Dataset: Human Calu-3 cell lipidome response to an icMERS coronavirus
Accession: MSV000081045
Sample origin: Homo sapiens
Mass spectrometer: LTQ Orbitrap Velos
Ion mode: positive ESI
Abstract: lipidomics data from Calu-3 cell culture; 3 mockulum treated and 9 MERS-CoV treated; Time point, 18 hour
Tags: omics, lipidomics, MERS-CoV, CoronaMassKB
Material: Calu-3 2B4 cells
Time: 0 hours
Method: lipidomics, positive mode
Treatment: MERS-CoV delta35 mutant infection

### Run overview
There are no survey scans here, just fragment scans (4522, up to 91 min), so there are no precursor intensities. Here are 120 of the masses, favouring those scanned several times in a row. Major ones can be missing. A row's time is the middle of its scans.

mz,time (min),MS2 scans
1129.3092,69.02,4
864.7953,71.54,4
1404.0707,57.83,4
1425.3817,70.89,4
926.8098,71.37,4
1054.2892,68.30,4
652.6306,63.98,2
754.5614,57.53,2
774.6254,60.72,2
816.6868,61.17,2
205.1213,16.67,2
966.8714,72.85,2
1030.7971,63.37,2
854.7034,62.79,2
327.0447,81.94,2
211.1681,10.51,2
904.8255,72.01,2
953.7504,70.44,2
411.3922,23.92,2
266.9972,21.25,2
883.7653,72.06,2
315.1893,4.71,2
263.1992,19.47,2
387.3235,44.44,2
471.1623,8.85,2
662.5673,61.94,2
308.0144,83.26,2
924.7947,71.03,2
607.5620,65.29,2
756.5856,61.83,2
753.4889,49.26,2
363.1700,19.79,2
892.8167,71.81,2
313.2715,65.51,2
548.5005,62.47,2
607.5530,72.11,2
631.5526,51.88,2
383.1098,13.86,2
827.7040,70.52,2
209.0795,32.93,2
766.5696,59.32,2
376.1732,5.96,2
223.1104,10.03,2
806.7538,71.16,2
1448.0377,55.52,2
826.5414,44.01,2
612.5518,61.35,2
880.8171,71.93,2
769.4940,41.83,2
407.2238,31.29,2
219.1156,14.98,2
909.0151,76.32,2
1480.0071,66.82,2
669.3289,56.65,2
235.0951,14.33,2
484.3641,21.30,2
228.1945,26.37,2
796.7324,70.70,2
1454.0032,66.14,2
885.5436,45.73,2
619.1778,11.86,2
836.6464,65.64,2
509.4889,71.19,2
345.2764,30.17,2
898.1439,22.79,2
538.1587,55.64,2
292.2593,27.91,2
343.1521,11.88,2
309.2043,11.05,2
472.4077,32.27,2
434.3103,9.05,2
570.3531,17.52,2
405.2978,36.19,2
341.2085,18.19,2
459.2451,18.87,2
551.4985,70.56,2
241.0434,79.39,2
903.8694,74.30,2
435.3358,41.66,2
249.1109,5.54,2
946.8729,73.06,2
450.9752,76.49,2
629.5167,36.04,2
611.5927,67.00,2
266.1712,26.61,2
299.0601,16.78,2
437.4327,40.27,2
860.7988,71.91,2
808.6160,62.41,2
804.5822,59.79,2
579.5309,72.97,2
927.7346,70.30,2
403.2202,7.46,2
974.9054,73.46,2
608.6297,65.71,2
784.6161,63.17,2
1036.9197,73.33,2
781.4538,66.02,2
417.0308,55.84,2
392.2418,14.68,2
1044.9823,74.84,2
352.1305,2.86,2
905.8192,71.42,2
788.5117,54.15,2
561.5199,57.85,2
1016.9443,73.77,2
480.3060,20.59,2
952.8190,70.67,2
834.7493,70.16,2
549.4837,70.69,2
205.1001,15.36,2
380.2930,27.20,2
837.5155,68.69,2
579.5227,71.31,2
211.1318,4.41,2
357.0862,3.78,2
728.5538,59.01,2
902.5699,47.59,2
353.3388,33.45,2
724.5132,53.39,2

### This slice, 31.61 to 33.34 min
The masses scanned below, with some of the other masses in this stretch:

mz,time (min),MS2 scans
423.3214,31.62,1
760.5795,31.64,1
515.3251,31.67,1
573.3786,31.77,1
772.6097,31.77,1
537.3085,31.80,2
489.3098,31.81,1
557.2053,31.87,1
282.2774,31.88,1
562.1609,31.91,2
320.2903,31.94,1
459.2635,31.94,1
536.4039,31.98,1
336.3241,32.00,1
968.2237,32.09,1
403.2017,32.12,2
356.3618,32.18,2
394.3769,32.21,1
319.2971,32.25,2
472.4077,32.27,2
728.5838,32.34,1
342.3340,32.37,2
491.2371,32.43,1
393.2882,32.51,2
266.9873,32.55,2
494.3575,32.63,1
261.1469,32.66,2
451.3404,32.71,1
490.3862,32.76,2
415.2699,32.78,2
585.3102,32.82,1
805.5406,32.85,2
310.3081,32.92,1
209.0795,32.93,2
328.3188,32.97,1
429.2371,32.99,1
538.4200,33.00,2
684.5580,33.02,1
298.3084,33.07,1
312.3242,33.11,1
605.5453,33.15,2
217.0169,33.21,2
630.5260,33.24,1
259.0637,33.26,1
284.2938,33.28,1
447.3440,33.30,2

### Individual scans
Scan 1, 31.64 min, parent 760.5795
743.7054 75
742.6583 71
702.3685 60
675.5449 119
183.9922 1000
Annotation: Composition C42H83NO8P+; not identified further.
Fragment ions: 183.9922: C7H5O4P+•

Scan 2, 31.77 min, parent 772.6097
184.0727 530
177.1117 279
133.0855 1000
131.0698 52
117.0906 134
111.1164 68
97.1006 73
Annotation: By mass alone: 133.0855 C6H13O3+, 131.0698 C6H11O3+, 117.0906 C6H13O2+, 111.1164 C8H15+, 97.1006 C7H13+. Often a marker: 133.0855 (polyethylene glycol unit); isomers are possible.

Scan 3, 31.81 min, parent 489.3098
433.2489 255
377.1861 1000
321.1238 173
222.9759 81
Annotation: C29H46O4P+; most likely C29H45O4P as [M+H]+. No structure assigned.
Structure candidates for C29H45O4P [M+H]+, most likely first: bis(2,4-ditert-butylphenyl) methyl phosphate, COP(=O)(Oc1ccc(C(C)(C)C)cc1C(C)(C)C)Oc1ccc(C(C)(C)C)cc1C(C)(C)C: 0.37; none of these: 0.63
Fragment ions: 433.2489: C25H38O4P+ (C4H8 lost); 377.1861: C21H30O4P+ (C8H16 lost); 321.1238: C17H22O4P+ (C12H24 lost)

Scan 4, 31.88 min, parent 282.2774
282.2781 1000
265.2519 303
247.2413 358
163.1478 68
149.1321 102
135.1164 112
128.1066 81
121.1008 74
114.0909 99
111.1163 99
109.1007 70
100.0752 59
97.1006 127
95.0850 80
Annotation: A weak lead: FA 18:1 amide, C18H35NO, [M+H]+.
Fragment ions: 282.2781: precursor; 265.2519: C18H33O+ (NH3 lost); 247.2413: C18H31+ (H2O + NH3 lost); 149.1321: C11H17+; 135.1164: C10H15+; 128.1066: C7H14NO+ (C11H22 lost); 121.1008: C9H13+; 114.0909: C6H12NO+ (C12H24 lost); 111.1163: C8H15+ (C10H21NO lost); 109.1007: C8H13+ (C10H23NO lost); 100.0752: C5H10NO+ (C13H26 lost); 97.1006: C7H13+ (C11H23NO lost); 95.0850: C7H11+ (C11H25NO lost)

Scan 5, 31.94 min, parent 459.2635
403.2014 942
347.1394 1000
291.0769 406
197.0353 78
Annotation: Tentative composition C27H40O4P+.
Fragment ions: 403.2014: C23H32O4P+ (C4H8 lost); 347.1394: C19H24O4P+ (C8H16 lost); 291.0769: C15H16O4P+ (C12H24 lost); 197.0353: C9H10O3P+

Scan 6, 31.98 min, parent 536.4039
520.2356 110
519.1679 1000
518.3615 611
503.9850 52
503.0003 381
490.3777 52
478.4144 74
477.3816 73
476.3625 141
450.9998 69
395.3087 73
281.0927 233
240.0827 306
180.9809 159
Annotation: Composition C28H59NO6P+; not identified further. This scan alone may not settle the call.

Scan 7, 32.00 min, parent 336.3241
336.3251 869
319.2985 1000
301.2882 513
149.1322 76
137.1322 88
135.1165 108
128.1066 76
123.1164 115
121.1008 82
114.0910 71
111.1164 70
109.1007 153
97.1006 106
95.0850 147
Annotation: Composition C22H42NO+; not identified further.
Fragment ions: 336.3251: precursor; 319.2985: C22H39O+ (NH3 lost); 301.2882: C22H37+ (H2O + NH3 lost); 149.1322: C11H17+ (C11H25NO lost); 137.1322: C10H17+ (C12H25NO lost); 135.1165: C10H15+; 128.1066: C7H14NO+; 123.1164: C9H15+; 121.1008: C9H13+; 114.0910: C6H12NO+; 111.1164: C8H15+; 109.1007: C8H13+; 97.1006: C7H13+; 95.0850: C7H11+

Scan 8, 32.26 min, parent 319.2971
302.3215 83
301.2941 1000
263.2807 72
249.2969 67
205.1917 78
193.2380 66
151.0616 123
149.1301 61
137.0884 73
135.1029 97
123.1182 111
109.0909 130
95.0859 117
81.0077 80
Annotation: Composition C22H39O+; not identified further. This scan alone may not settle the call. Some main peaks are unassigned, so the spectrum may be mixed.

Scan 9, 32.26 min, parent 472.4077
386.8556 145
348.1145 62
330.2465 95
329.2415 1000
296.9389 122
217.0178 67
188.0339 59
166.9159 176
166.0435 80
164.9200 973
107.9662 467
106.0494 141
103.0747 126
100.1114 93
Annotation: By mass alone: 106.0494 C3H8NO3+, 100.1114 C6H14N+.

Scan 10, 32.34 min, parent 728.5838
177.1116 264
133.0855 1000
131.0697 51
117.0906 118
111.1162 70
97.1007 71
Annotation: Tentatively CCCCCCCCCCCCCCCCCCOCCOCCOCCOCCOCCOCCOCCOCCOCCOCCO or a related isomer (C38H78O11, [M+NH4]+).
Fragment ions: 131.0697: C6H11O3+; 117.0906: C6H13O2+; 111.1162: C8H15+; 97.1007: C7H13+

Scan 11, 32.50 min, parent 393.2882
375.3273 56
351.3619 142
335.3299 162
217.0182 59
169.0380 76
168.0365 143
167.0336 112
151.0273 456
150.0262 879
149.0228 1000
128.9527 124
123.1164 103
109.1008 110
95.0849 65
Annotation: By mass alone: 123.1164 C9H15+, 109.1008 C8H13+, 95.0849 C7H11+.

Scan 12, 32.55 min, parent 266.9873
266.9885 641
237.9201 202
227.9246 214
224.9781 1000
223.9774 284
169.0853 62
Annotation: Reads as inorganic or metal-containing ion.

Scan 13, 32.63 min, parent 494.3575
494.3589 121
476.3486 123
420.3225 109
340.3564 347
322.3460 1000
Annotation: Lipid LPE O-20:1 (C25H52NO6P, [M+H]+); chains and positions are not fixed.
Fragment ions: 494.3589: precursor; 476.3486: C25H51NO5P+ (H2O lost); 420.3225: C22H47NO4P+ (C3H6O2 lost); 340.3564: C22H46NO+ (C3H7O5P lost); 322.3460: C22H44N+ (C3H9O6P lost)

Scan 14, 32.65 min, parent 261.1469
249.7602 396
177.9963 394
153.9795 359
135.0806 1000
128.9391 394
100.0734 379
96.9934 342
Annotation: Tentative composition C16H21O3+.

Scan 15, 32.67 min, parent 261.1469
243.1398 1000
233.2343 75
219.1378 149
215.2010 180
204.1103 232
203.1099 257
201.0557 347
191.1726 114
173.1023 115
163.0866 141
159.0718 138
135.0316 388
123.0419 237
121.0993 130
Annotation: Tentative composition C16H21O3+. This scan alone may not settle the call. Some main peaks are unassigned, so the spectrum may be mixed.

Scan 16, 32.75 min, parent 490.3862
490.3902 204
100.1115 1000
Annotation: Tentative composition C30H52NO4+. This scan alone may not settle the call.
Fragment ions: 490.3902: precursor; 100.1115: C6H14N+

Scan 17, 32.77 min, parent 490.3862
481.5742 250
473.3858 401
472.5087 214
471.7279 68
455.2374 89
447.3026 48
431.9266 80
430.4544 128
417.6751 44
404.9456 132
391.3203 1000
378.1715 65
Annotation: Tentative composition C30H52NO4+.
Structure candidates, most likely first: Hederagenin, CC1(C)CCC2(C(=O)O)CCC3(C)C(=CCC4C5(C)CCC(O)C(C)(CO)C5CCC43C)C2C1 as [M+NH4]+: 0.08; Corosolic acid, CC1CCC2(C(=O)O)CCC3(C)C(=CCC4C5(C)CC(O)C(O)C(C)(C)C5CCC43C)C2C1C as [M+NH4]+: 0.04; CC(C)(O)C1CCC(C)(C2CCC3(C)C2C(=NO)CC2C4(C)CCC(O)C(C)(C)C4CCC23C)O1 as [M+H]+: 0.03; none of these: 0.85
Fragment ions: 473.3858: C30H51NO3+•; 391.3203: C25H43O3+ (C5H9NO lost)

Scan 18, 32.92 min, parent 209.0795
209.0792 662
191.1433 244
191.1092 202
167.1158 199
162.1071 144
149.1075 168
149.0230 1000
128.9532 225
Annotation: Tentative composition C11H13O4+.

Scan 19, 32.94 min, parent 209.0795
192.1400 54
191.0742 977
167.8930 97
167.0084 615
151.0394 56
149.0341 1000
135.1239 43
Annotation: Tentative composition C11H13O4+. This scan alone may not settle the call. Some main peaks are unassigned, so the spectrum may be mixed.

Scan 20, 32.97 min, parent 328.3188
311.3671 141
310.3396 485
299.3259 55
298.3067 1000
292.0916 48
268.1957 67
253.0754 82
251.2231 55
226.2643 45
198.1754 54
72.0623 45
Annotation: Tentative composition C20H42NO2+.

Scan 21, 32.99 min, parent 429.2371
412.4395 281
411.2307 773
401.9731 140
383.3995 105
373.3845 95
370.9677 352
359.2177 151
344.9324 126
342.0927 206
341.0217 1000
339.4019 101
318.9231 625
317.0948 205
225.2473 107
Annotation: Reads as siloxane background ion. This scan alone may not settle the call.

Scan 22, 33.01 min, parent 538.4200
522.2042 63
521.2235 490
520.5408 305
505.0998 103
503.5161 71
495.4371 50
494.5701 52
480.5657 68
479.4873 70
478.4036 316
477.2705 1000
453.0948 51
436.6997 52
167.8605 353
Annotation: Composition C28H61NO6P+; not identified further. This scan alone may not settle the call.

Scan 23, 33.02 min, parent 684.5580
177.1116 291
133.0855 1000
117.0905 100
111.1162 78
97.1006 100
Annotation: Tentatively CCCCCCCCCCCCCCCCCCOCCOCCOCCOCCOCCOCCOCCOCCOCCO or a related isomer (C36H74O10, [M+NH4]+). Likely class: Organooxygen compounds.
Fragment ions: 117.0905: C6H13O2+; 111.1162: C8H15+; 97.1006: C7H13+

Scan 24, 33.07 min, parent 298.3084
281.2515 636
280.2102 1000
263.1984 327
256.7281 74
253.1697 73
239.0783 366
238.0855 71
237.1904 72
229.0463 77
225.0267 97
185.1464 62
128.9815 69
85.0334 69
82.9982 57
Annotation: Tentative composition C19H40NO+. Some main peaks are unassigned, so the spectrum may be mixed.

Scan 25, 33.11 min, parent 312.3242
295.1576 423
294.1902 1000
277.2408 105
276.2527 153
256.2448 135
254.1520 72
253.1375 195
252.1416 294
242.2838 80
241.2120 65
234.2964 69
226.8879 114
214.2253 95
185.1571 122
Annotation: Tentative composition C20H42NO+. This scan alone may not settle the call.

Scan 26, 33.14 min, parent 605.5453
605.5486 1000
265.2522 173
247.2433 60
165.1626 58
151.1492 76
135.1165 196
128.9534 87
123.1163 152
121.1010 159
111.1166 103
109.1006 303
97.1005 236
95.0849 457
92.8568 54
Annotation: C39H73O4+; most likely C39H74O5 as [M+H-H2O]+. No structure assigned. Likely class: Glycerolipids.
Fragment ions: 605.5486: precursor; 265.2522: C18H33O+; 165.1626: C12H21+; 135.1165: C10H15+; 123.1163: C9H15+; 121.1010: C9H13+; 111.1166: C8H15+; 109.1006: C8H13+; 97.1005: C7H13+; 95.0849: C7H11+

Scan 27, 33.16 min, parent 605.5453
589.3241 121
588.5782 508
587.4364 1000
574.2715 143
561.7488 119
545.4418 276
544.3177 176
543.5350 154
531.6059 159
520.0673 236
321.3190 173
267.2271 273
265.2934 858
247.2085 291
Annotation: Composition C39H73O4+; not identified further. This scan alone may not settle the call.

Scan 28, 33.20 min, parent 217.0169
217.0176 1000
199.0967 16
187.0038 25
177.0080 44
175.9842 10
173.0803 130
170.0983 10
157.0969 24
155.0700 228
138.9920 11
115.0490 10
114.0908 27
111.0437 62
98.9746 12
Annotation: By mass alone: 111.0437 C6H7O2+.

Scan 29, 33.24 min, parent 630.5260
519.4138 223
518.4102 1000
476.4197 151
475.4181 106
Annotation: Reads as inorganic or metal-containing ion. This scan alone may not settle the call.

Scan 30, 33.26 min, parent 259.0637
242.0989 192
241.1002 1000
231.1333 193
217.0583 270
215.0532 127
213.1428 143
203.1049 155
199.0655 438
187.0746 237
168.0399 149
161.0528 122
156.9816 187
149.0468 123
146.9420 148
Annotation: Not annotated.

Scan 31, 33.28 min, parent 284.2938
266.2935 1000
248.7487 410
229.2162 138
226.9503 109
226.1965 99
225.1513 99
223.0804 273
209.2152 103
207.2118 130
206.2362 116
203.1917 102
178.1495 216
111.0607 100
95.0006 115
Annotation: Tentative composition C18H38NO+. Some main peaks are unassigned, so the spectrum may be mixed.

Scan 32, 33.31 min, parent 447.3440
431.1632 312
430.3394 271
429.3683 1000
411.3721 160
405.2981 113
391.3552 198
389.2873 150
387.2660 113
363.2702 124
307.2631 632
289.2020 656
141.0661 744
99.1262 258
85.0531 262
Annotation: Tentative composition C28H47O4+. Some main peaks are unassigned, so the spectrum may be mixed.

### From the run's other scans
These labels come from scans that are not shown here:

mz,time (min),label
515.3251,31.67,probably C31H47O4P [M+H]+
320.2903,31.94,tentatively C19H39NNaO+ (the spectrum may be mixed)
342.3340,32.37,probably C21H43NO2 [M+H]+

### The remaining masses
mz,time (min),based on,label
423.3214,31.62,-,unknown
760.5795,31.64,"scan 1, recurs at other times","C42H83NO8P+ (perhaps background, or a peak's tail)"
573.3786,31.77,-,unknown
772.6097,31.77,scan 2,unknown
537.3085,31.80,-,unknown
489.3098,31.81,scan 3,probably C29H45O4P [M+H]+
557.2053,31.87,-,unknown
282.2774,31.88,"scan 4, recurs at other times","tentatively FA 18:1 amide, C18H35NO [M+H]+, usually a lab contaminant (perhaps background, or a peak's tail)"
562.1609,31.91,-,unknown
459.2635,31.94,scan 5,tentatively C27H40O4P+
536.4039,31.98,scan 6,probably C28H59NO6P+
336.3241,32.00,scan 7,C22H42NO+
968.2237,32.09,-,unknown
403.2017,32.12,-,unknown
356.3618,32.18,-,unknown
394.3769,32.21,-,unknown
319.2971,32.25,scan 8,probably C22H39O+ (the spectrum may be mixed)
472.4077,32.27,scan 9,unknown
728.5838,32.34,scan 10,"tentatively CCCCCCCCCCCCCCCCCCOCCOCCOCCOCCOCCOCCOCCOCCOCCOCCO or an isomer, C38H78O11 [M+NH4]+, usually a lab contaminant"
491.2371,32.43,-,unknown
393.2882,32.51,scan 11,unknown
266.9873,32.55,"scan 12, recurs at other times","probably an inorganic or metal-containing ion (perhaps background, or a peak's tail)"
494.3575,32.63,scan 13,"LPE O-20:1, C25H52NO6P [M+H]+"
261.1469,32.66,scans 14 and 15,tentatively C16H21O3+
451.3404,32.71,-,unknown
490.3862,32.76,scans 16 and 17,tentatively C30H52NO4+
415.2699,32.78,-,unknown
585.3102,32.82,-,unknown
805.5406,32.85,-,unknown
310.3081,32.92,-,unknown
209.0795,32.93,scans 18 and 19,tentatively C11H13O4+
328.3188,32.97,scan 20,tentatively C20H42NO2+
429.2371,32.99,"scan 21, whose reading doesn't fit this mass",unknown
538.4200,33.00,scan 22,probably C28H61NO6P+
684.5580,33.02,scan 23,"tentatively CCCCCCCCCCCCCCCCCCOCCOCCOCCOCCOCCOCCOCCOCCOCCO or an isomer, C36H74O10 [M+NH4]+, usually a lab contaminant"
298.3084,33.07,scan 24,tentatively C19H40NO+ (the spectrum may be mixed)
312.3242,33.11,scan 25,tentatively C20H42NO+
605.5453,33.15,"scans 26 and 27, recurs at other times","probably C39H74O5 [M+H-H2O]+ (perhaps background, or a peak's tail)"
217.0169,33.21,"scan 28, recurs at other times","unknown (perhaps background, or a peak's tail)"
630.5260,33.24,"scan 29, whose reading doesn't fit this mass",unknown
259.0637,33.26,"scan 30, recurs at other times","unknown (perhaps background, or a peak's tail)"
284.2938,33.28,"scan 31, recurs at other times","tentatively C18H38NO+ (the spectrum may be mixed) (perhaps background, or a peak's tail)"
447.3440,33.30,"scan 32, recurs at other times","tentatively C28H47O4+ (the spectrum may be mixed) (perhaps background, or a peak's tail)"